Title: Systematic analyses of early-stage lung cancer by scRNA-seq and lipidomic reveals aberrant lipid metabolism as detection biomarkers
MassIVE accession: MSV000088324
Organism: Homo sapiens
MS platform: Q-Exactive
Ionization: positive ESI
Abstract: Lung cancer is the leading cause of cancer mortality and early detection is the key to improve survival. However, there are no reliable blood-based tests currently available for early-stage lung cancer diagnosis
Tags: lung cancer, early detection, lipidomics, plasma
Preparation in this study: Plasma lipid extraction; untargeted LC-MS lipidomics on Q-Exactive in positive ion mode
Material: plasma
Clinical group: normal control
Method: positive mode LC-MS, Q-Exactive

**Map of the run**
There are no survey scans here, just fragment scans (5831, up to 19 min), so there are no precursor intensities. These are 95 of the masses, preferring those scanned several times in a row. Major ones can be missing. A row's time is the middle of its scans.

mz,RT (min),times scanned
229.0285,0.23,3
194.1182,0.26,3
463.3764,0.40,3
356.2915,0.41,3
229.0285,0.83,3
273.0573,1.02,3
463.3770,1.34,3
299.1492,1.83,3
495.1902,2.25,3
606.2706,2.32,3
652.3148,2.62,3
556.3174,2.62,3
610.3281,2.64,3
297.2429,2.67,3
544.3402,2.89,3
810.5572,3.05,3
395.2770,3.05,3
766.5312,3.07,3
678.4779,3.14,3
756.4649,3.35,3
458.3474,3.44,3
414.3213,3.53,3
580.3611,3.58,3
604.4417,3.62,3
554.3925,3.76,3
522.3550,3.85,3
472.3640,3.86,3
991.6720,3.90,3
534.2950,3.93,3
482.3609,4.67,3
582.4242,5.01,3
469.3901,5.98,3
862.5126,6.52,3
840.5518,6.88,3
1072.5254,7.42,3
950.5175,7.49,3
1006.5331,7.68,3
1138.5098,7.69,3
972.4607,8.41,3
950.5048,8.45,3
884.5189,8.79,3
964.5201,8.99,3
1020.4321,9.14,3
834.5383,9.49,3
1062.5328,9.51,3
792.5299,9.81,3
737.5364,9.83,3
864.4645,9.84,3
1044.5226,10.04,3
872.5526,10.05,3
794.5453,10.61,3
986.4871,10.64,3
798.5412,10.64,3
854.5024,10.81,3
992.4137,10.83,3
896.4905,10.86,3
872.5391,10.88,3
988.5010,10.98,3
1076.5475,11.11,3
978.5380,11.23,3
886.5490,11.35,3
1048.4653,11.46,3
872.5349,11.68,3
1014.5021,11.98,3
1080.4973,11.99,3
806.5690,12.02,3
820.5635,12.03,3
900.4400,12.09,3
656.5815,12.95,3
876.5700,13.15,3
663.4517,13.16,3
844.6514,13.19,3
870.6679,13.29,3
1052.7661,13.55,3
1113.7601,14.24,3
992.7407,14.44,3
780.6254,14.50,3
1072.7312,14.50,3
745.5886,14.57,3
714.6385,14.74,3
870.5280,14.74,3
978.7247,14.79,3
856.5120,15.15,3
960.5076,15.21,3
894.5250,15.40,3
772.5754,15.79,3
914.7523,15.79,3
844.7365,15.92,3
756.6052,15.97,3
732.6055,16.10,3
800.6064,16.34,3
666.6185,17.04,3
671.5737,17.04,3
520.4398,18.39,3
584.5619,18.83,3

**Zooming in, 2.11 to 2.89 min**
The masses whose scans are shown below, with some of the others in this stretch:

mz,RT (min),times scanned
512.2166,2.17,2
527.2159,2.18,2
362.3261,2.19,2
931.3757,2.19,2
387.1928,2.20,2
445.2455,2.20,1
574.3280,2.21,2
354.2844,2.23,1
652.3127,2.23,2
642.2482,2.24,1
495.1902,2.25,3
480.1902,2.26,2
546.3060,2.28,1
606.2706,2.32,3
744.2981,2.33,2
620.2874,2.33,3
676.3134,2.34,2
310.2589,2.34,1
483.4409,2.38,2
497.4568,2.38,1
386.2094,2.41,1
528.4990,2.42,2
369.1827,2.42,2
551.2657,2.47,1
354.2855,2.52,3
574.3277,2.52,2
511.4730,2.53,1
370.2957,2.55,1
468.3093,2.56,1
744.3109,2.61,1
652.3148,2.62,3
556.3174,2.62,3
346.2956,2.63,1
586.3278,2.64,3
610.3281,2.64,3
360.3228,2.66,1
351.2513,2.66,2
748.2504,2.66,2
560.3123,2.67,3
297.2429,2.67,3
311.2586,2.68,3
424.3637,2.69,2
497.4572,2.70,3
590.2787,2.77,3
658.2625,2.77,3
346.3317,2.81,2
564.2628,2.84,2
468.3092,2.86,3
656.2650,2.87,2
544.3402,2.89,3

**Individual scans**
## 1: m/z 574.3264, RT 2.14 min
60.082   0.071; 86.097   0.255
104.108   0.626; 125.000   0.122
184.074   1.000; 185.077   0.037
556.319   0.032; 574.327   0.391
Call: Ion formula C26H54ClNO8P+; adduct and structure open.
Ranked candidates for C26H54ClNO8P [M]+: CCCCCCCCC(O)C(Cl)CCCCCCCC(=O)OC(CO)CO[P+]([O-])(O)OCC[N+](C)(C)C (14%) | not listed (86%)
Peaks: 60.082 = C3H10N+ | 86.097 = C5H12N+ | 104.108 = C5H14NO+ | 574.327 = C26H54ClNO8P+ (precursor)

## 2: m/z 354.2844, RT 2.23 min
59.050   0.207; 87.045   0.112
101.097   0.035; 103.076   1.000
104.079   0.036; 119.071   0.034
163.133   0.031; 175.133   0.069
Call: Ion C17H40NO6+, likely [M+NH4]+ of C17H36O6; structure open. Likely class: Organooxygen compounds.
Ranked candidates for C17H36O6 [M+NH4]+: CCCCOCCOCCOCOCCOCCOCCCC (42%) | not listed (58%)
Peaks: 59.050 = C3H7O+ | 87.045 = C4H7O2+ | 103.076 = C5H11O2+ | 175.133 = C9H19O3+

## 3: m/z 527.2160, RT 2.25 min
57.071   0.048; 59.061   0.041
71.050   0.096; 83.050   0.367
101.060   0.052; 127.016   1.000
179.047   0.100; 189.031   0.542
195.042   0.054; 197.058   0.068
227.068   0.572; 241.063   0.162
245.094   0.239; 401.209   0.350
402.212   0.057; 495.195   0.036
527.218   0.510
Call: Ion C22H41O10P2+, likely [M+H]+ of C22H40O10P2; structure open.
Ranked candidates for C22H40O10P2 [M+H]+: COP(=O)(OC)OCC(CO)(CO)COP(=O)(OC)Oc1ccc(C(C)(C)C)cc1C(C)(C)C (in silico) (13%) | COP(=O)(OC)OCC(CO)(CO)COP(=O)(OC)Oc1c(C(C)(C)C)cccc1C(C)(C)C (in silico) (4%) | not listed (83%)
Peaks: 57.071 = C4H9+ | 71.050 = C4H7O+ | 83.050 = C5H7O+ | 101.060 = C5H9O2+ | 127.016 = C2H8O4P+ | 179.047 = C6H12O4P+ | 189.031 = C7H10O4P+ | 195.042 = C6H12O5P+ | 197.058 = C6H14O5P+ | 227.068 = C7H16O6P+ | 241.063 = C11H14O4P+ | 245.094 = C11H18O4P+ | 401.209 = C20H34O6P+ | 527.218 = C22H41O10P2+ (precursor)

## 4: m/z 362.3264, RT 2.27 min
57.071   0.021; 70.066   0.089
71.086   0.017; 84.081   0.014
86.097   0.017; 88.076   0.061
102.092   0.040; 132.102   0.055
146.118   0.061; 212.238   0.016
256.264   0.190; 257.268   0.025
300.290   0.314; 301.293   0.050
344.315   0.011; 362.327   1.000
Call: Ion formula C20H44NO4+; adduct and structure open.
Peaks: 57.071 = C4H9+ | 70.066 = C4H8N+ | 71.086 = C5H11+ | 84.081 = C5H10N+ | 86.097 = C5H12N+ | 88.076 = C4H10NO+ | 102.092 = C5H12NO+ | 132.102 = C6H14NO2+ | 146.118 = C7H16NO2+ | 212.238 = C14H30N+ | 256.264 = C16H34NO+ | 300.290 = C18H38NO2+ (C2H6O2 lost) | 362.327 = C20H44NO4+ (precursor)

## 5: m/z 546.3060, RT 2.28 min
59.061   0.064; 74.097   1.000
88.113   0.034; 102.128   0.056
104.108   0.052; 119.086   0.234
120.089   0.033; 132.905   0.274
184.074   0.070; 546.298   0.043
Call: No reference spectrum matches. No formula scored well. Small ions: 119.086 C9H11+, 104.108 C5H14NO+, 102.128 C6H16N+, 74.097 C4H12N+, 59.061 C2H7N2+.

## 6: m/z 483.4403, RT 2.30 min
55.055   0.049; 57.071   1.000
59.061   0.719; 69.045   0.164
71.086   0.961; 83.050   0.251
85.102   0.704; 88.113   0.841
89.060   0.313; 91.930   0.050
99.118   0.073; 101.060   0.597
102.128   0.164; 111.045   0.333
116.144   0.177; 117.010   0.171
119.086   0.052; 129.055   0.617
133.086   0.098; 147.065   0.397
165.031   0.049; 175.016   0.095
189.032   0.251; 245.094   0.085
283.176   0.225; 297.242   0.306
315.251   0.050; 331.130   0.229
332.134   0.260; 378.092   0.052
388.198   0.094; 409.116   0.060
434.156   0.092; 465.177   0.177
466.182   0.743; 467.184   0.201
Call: Ion C30H59O4+, likely [M+H]+ of C30H58O4; structure open.
Peaks: 55.055 = C4H7+ | 57.071 = C4H9+ | 71.086 = C5H11+ | 83.050 = C5H7O+ | 85.102 = C6H13+ | 99.118 = C7H15+ | 101.060 = C5H9O2+ | 111.045 = C6H7O2+ | 119.086 = C9H11+ | 129.055 = C6H9O3+ | 147.065 = C6H11O4+ | 297.242 = C18H33O3+

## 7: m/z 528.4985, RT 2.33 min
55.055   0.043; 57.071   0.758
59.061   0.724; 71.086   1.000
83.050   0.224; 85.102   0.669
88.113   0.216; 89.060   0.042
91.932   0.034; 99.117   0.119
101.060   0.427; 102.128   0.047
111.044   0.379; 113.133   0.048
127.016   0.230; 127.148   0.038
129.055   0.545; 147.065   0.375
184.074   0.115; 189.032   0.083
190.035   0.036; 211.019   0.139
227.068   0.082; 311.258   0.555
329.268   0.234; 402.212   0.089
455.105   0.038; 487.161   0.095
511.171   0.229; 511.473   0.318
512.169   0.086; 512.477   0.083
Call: Ion formula C32H66NO4+; adduct and structure open.
Peaks: 55.055 = C4H7+ | 57.071 = C4H9+ | 71.086 = C5H11+ | 83.050 = C5H7O+ | 85.102 = C6H13+ | 99.117 = C7H15+ | 101.060 = C5H9O2+ | 111.044 = C6H7O2+ | 113.133 = C8H17+ | 129.055 = C6H9O3+ | 147.065 = C6H11O4+ | 329.268 = C19H37O4+ | 511.473 = C32H63O4+ (NH3 lost)

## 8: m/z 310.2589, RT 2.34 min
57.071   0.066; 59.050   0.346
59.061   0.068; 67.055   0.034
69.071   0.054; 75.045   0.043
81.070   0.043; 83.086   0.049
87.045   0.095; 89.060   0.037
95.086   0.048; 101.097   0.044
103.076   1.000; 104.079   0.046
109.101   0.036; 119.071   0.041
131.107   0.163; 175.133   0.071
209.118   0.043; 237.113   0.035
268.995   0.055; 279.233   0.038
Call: Ion C15H36NO5+, likely [M+NH4]+ of C15H32O5; structure open. Likely class: Organooxygen compounds.
Ranked candidates for C15H32O5 [M+NH4]+: CCCCOCCOCCOCOCCOCCCC (in silico) (19%) | not listed (81%)
Peaks: 57.071 = C4H9+ | 59.050 = C3H7O+ | 69.071 = C5H9+ | 75.045 = C3H7O2+ | 81.070 = C6H9+ | 83.086 = C6H11+ | 87.045 = C4H7O2+ | 95.086 = C7H11+ | 101.097 = C6H13O+ | 103.076 = C5H11O2+ | 119.071 = C5H11O3+ | 131.107 = C7H15O2+

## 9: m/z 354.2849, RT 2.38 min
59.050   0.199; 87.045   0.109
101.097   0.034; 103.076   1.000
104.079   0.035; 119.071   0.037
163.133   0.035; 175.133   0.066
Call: Ion C17H40NO6+, likely [M+NH4]+ of C17H36O6; structure open. Likely class: Organooxygen compounds.
Ranked candidates for C17H36O6 [M+NH4]+: CCCCOCCOCCOCOCCOCCOCCCC (42%) | not listed (58%)
Peaks: 59.050 = C3H7O+ | 87.045 = C4H7O2+ | 103.076 = C5H11O2+ | 175.133 = C9H19O3+

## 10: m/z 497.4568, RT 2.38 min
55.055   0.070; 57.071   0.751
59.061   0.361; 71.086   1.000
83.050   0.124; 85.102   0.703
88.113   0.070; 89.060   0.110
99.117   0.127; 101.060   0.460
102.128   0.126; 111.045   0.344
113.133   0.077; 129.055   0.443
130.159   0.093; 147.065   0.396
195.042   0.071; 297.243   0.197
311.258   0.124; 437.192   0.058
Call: Ion formula C31H61O4+; adduct and structure open. Likely class: Fatty Acyls.
Peaks: 55.055 = C4H7+ | 57.071 = C4H9+ | 71.086 = C5H11+ | 83.050 = C5H7O+ | 85.102 = C6H13+ | 99.117 = C7H15+ | 101.060 = C5H9O2+ | 111.045 = C6H7O2+ | 113.133 = C8H17+ | 129.055 = C6H9O3+ | 147.065 = C6H11O4+ | 297.243 = C18H33O3+ | 311.258 = C19H35O3+

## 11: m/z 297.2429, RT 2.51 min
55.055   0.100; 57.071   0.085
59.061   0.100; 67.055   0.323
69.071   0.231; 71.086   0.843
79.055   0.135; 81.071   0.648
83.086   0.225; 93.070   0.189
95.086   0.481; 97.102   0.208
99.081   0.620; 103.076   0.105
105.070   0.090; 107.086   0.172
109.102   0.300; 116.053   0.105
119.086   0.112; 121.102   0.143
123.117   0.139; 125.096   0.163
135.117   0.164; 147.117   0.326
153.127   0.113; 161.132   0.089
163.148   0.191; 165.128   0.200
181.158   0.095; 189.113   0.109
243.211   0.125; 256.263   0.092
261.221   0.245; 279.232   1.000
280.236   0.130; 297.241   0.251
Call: Ion formula C18H33O3+; adduct and structure open.
Peaks: 55.055 = C4H7+ | 57.071 = C4H9+ | 67.055 = C5H7+ | 69.071 = C5H9+ | 71.086 = C5H11+ | 79.055 = C6H7+ | 81.071 = C6H9+ | 83.086 = C6H11+ | 93.070 = C7H9+ | 95.086 = C7H11+ | 97.102 = C7H13+ | 99.081 = C6H11O+ | 103.076 = C5H11O2+ | 105.070 = C8H9+ | 107.086 = C8H11+ | 109.102 = C8H13+ | 119.086 = C9H11+ | 121.102 = C9H13+ | 123.117 = C9H15+ | 125.096 = C8H13O+ | 135.117 = C10H15+ | 147.117 = C11H15+ | 153.127 = C10H17O+ | 161.132 = C12H17+ | 163.148 = C12H19+ | 165.128 = C11H17O+ | 181.158 = C12H21O+ | 243.211 = C18H27+ (3 H2O lost) | 261.221 = C18H29O+ (2 H2O lost) | 279.232 = C18H31O2+ (H2O lost) | 297.241 = C18H33O3+ (precursor)

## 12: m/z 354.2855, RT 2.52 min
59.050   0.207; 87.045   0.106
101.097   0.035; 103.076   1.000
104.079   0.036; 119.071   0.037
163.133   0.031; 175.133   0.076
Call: Ion C17H40NO6+, likely [M+NH4]+ of C17H36O6; structure open. Likely class: Organooxygen compounds.
Ranked candidates for C17H36O6 [M+NH4]+: CCCCOCCOCCOCOCCOCCOCCCC (42%) | not listed (58%)
Peaks: 59.050 = C3H7O+ | 87.045 = C4H7O2+ | 103.076 = C5H11O2+ | 175.133 = C9H19O3+

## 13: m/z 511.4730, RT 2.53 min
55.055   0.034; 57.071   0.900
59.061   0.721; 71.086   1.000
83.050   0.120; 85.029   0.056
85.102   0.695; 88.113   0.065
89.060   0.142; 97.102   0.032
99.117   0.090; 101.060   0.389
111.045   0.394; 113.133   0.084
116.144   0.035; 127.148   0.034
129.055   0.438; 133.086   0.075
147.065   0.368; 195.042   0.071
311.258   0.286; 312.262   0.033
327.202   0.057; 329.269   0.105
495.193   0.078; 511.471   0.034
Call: Ion formula C32H63O4+; adduct and structure open.
Peaks: 57.071 = C4H9+ | 71.086 = C5H11+ | 83.050 = C5H7O+ | 85.029 = C4H5O2+ | 85.102 = C6H13+ | 99.117 = C7H15+ | 101.060 = C5H9O2+ | 111.045 = C6H7O2+ | 113.133 = C8H17+ | 129.055 = C6H9O3+ | 147.065 = C6H11O4+ | 311.258 = C19H35O3+ | 329.269 = C19H37O4+ | 511.471 = C32H63O4+ (precursor)

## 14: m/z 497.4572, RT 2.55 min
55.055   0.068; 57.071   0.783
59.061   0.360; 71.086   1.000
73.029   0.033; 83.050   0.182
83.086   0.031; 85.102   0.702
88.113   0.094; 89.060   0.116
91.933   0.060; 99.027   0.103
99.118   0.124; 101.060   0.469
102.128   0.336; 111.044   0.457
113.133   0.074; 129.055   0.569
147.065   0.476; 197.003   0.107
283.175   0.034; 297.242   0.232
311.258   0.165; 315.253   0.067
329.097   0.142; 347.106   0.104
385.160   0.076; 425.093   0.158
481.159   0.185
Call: Ion formula C31H61O4+; adduct and structure open.
Peaks: 55.055 = C4H7+ | 57.071 = C4H9+ | 71.086 = C5H11+ | 83.050 = C5H7O+ | 85.102 = C6H13+ | 99.118 = C7H15+ | 101.060 = C5H9O2+ | 111.044 = C6H7O2+ | 113.133 = C8H17+ | 129.055 = C6H9O3+ | 147.065 = C6H11O4+ | 297.242 = C18H33O3+ | 311.258 = C19H35O3+ | 315.253 = C18H35O4+

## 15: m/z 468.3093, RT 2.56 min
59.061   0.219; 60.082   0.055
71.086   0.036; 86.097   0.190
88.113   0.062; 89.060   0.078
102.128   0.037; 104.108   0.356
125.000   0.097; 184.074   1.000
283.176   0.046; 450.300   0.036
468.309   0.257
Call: Level 3: LPC 14:0 | C22H46NO7P | [M+H]+.
Peaks: 60.082 = C3H10N+ | 86.097 = C5H12N+ | 88.113 = C5H14N+ | 89.060 = C4H9O2+ | 104.108 = C5H14NO+ | 125.000 = C2H6O4P+ | 468.309 = C22H47NO7P+ (precursor)

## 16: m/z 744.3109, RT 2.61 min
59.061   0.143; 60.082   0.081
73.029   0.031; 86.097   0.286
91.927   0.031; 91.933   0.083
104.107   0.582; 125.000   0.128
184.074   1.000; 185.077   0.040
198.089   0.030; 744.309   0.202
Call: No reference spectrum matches. No formula scored well. Small ions: 104.107 C5H14NO+, 86.097 C5H12N+, 60.082 C3H10N+, 59.061 C2H7N2+.

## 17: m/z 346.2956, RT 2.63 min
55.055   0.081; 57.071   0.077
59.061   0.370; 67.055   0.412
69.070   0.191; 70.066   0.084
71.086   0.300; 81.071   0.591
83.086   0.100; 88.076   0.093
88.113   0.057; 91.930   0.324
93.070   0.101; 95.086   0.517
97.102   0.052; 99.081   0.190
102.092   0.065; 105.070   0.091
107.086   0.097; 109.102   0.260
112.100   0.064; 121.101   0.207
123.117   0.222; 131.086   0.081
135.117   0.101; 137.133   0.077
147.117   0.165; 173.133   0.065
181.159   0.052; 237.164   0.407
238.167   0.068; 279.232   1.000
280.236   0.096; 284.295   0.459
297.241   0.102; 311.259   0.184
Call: Ion formula C19H40NO4+; adduct and structure open.
Peaks: 55.055 = C4H7+ | 57.071 = C4H9+ | 67.055 = C5H7+ | 69.070 = C5H9+ | 71.086 = C5H11+ | 81.071 = C6H9+ | 83.086 = C6H11+ | 93.070 = C7H9+ | 95.086 = C7H11+ | 97.102 = C7H13+ | 99.081 = C6H11O+ | 105.070 = C8H9+ | 107.086 = C8H11+ | 109.102 = C8H13+ | 121.101 = C9H13+ | 123.117 = C9H15+ | 131.086 = C10H11+ | 135.117 = C10H15+ | 137.133 = C10H17+ | 147.117 = C11H15+ | 173.133 = C13H17+ | 181.159 = C12H21O+ | 279.232 = C18H31O2+ | 284.295 = C18H38NO+ (CH2O3 lost) | 311.259 = C19H35O3+ (H2O + NH3 lost)

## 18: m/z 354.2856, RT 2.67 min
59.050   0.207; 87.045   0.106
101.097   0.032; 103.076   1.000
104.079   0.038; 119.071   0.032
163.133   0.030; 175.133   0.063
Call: Ion C17H40NO6+, likely [M+NH4]+ of C17H36O6; structure open.
Ranked candidates for C17H36O6 [M+NH4]+: CCCCOCCOCCOCOCCOCCOCCCC (42%) | not listed (58%)
Peaks: 59.050 = C3H7O+ | 87.045 = C4H7O2+ | 103.076 = C5H11O2+ | 175.133 = C9H19O3+

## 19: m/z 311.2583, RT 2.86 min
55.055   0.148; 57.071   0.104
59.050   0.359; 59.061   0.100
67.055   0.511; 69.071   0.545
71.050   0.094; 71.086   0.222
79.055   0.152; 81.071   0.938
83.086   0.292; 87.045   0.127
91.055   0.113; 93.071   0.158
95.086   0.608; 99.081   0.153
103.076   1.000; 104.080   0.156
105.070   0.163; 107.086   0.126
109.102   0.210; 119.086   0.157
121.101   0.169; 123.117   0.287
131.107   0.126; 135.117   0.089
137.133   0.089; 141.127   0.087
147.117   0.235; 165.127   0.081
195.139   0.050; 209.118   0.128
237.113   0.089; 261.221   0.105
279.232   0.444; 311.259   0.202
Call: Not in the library, but it fragments like FA 18:2 offset by +30.0106 = +CH2O. That gives C19H34O3 ([M+H]+). The scaffold is a hypothesis.
Peaks: 55.055 = C4H7+ | 57.071 = C4H9+ | 59.050 = C3H7O+ | 67.055 = C5H7+ | 69.071 = C5H9+ | 71.050 = C4H7O+ | 71.086 = C5H11+ | 79.055 = C6H7+ | 81.071 = C6H9+ | 83.086 = C6H11+ | 91.055 = C7H7+ | 93.071 = C7H9+ | 95.086 = C7H11+ | 99.081 = C6H11O+ | 103.076 = C5H11O2+ | 105.070 = C8H9+ | 107.086 = C8H11+ | 109.102 = C8H13+ | 119.086 = C9H11+ | 121.101 = C9H13+ | 123.117 = C9H15+ | 135.117 = C10H15+ | 137.133 = C10H17+ | 141.127 = C9H17O+ | 147.117 = C11H15+ | 165.127 = C11H17O+ | 311.259 = C19H35O3+ (precursor)

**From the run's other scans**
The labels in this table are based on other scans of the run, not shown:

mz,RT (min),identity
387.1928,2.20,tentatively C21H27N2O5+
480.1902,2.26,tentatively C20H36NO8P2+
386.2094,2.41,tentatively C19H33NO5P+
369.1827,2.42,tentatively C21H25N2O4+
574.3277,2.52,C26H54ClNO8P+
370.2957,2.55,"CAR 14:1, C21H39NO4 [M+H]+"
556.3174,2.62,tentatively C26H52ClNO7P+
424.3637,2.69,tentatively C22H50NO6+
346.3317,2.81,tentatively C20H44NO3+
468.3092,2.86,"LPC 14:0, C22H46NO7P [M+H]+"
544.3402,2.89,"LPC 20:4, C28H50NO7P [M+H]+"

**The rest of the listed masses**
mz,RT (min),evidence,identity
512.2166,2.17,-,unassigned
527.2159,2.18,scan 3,probably C22H40O10P2 [M+H]+
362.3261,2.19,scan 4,C20H44NO4+
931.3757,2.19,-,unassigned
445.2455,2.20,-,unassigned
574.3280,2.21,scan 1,C26H54ClNO8P+
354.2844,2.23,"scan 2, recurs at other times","probably C17H36O6 [M+NH4]+ (perhaps background, or a peak's tail)"
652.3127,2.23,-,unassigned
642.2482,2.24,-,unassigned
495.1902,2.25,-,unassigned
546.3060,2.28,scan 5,unassigned
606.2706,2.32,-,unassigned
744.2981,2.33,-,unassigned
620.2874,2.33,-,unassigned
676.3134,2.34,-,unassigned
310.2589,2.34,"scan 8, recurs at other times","probably C15H32O5 [M+NH4]+ (perhaps background, or a peak's tail)"
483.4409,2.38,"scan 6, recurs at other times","probably C30H58O4 [M+H]+ (perhaps background, or a peak's tail)"
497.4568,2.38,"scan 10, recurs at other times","C31H61O4+ (perhaps background, or a peak's tail)"
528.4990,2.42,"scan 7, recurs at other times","C32H66NO4+ (perhaps background, or a peak's tail)"
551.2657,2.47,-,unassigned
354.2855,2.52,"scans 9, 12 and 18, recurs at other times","probably C17H36O6 [M+NH4]+ (perhaps background, or a peak's tail)"
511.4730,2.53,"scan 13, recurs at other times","C32H63O4+ (perhaps background, or a peak's tail)"
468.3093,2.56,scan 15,"LPC 14:0, C22H46NO7P [M+H]+"
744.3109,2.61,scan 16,unassigned
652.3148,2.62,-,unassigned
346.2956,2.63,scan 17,C19H40NO4+
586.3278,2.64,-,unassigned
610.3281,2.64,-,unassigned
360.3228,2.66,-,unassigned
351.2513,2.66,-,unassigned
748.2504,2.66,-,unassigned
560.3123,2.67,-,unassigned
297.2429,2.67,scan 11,C18H33O3+
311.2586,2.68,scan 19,probably C19H34O3 [M+H]+
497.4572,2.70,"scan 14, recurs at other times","C31H61O4+ (perhaps background, or a peak's tail)"
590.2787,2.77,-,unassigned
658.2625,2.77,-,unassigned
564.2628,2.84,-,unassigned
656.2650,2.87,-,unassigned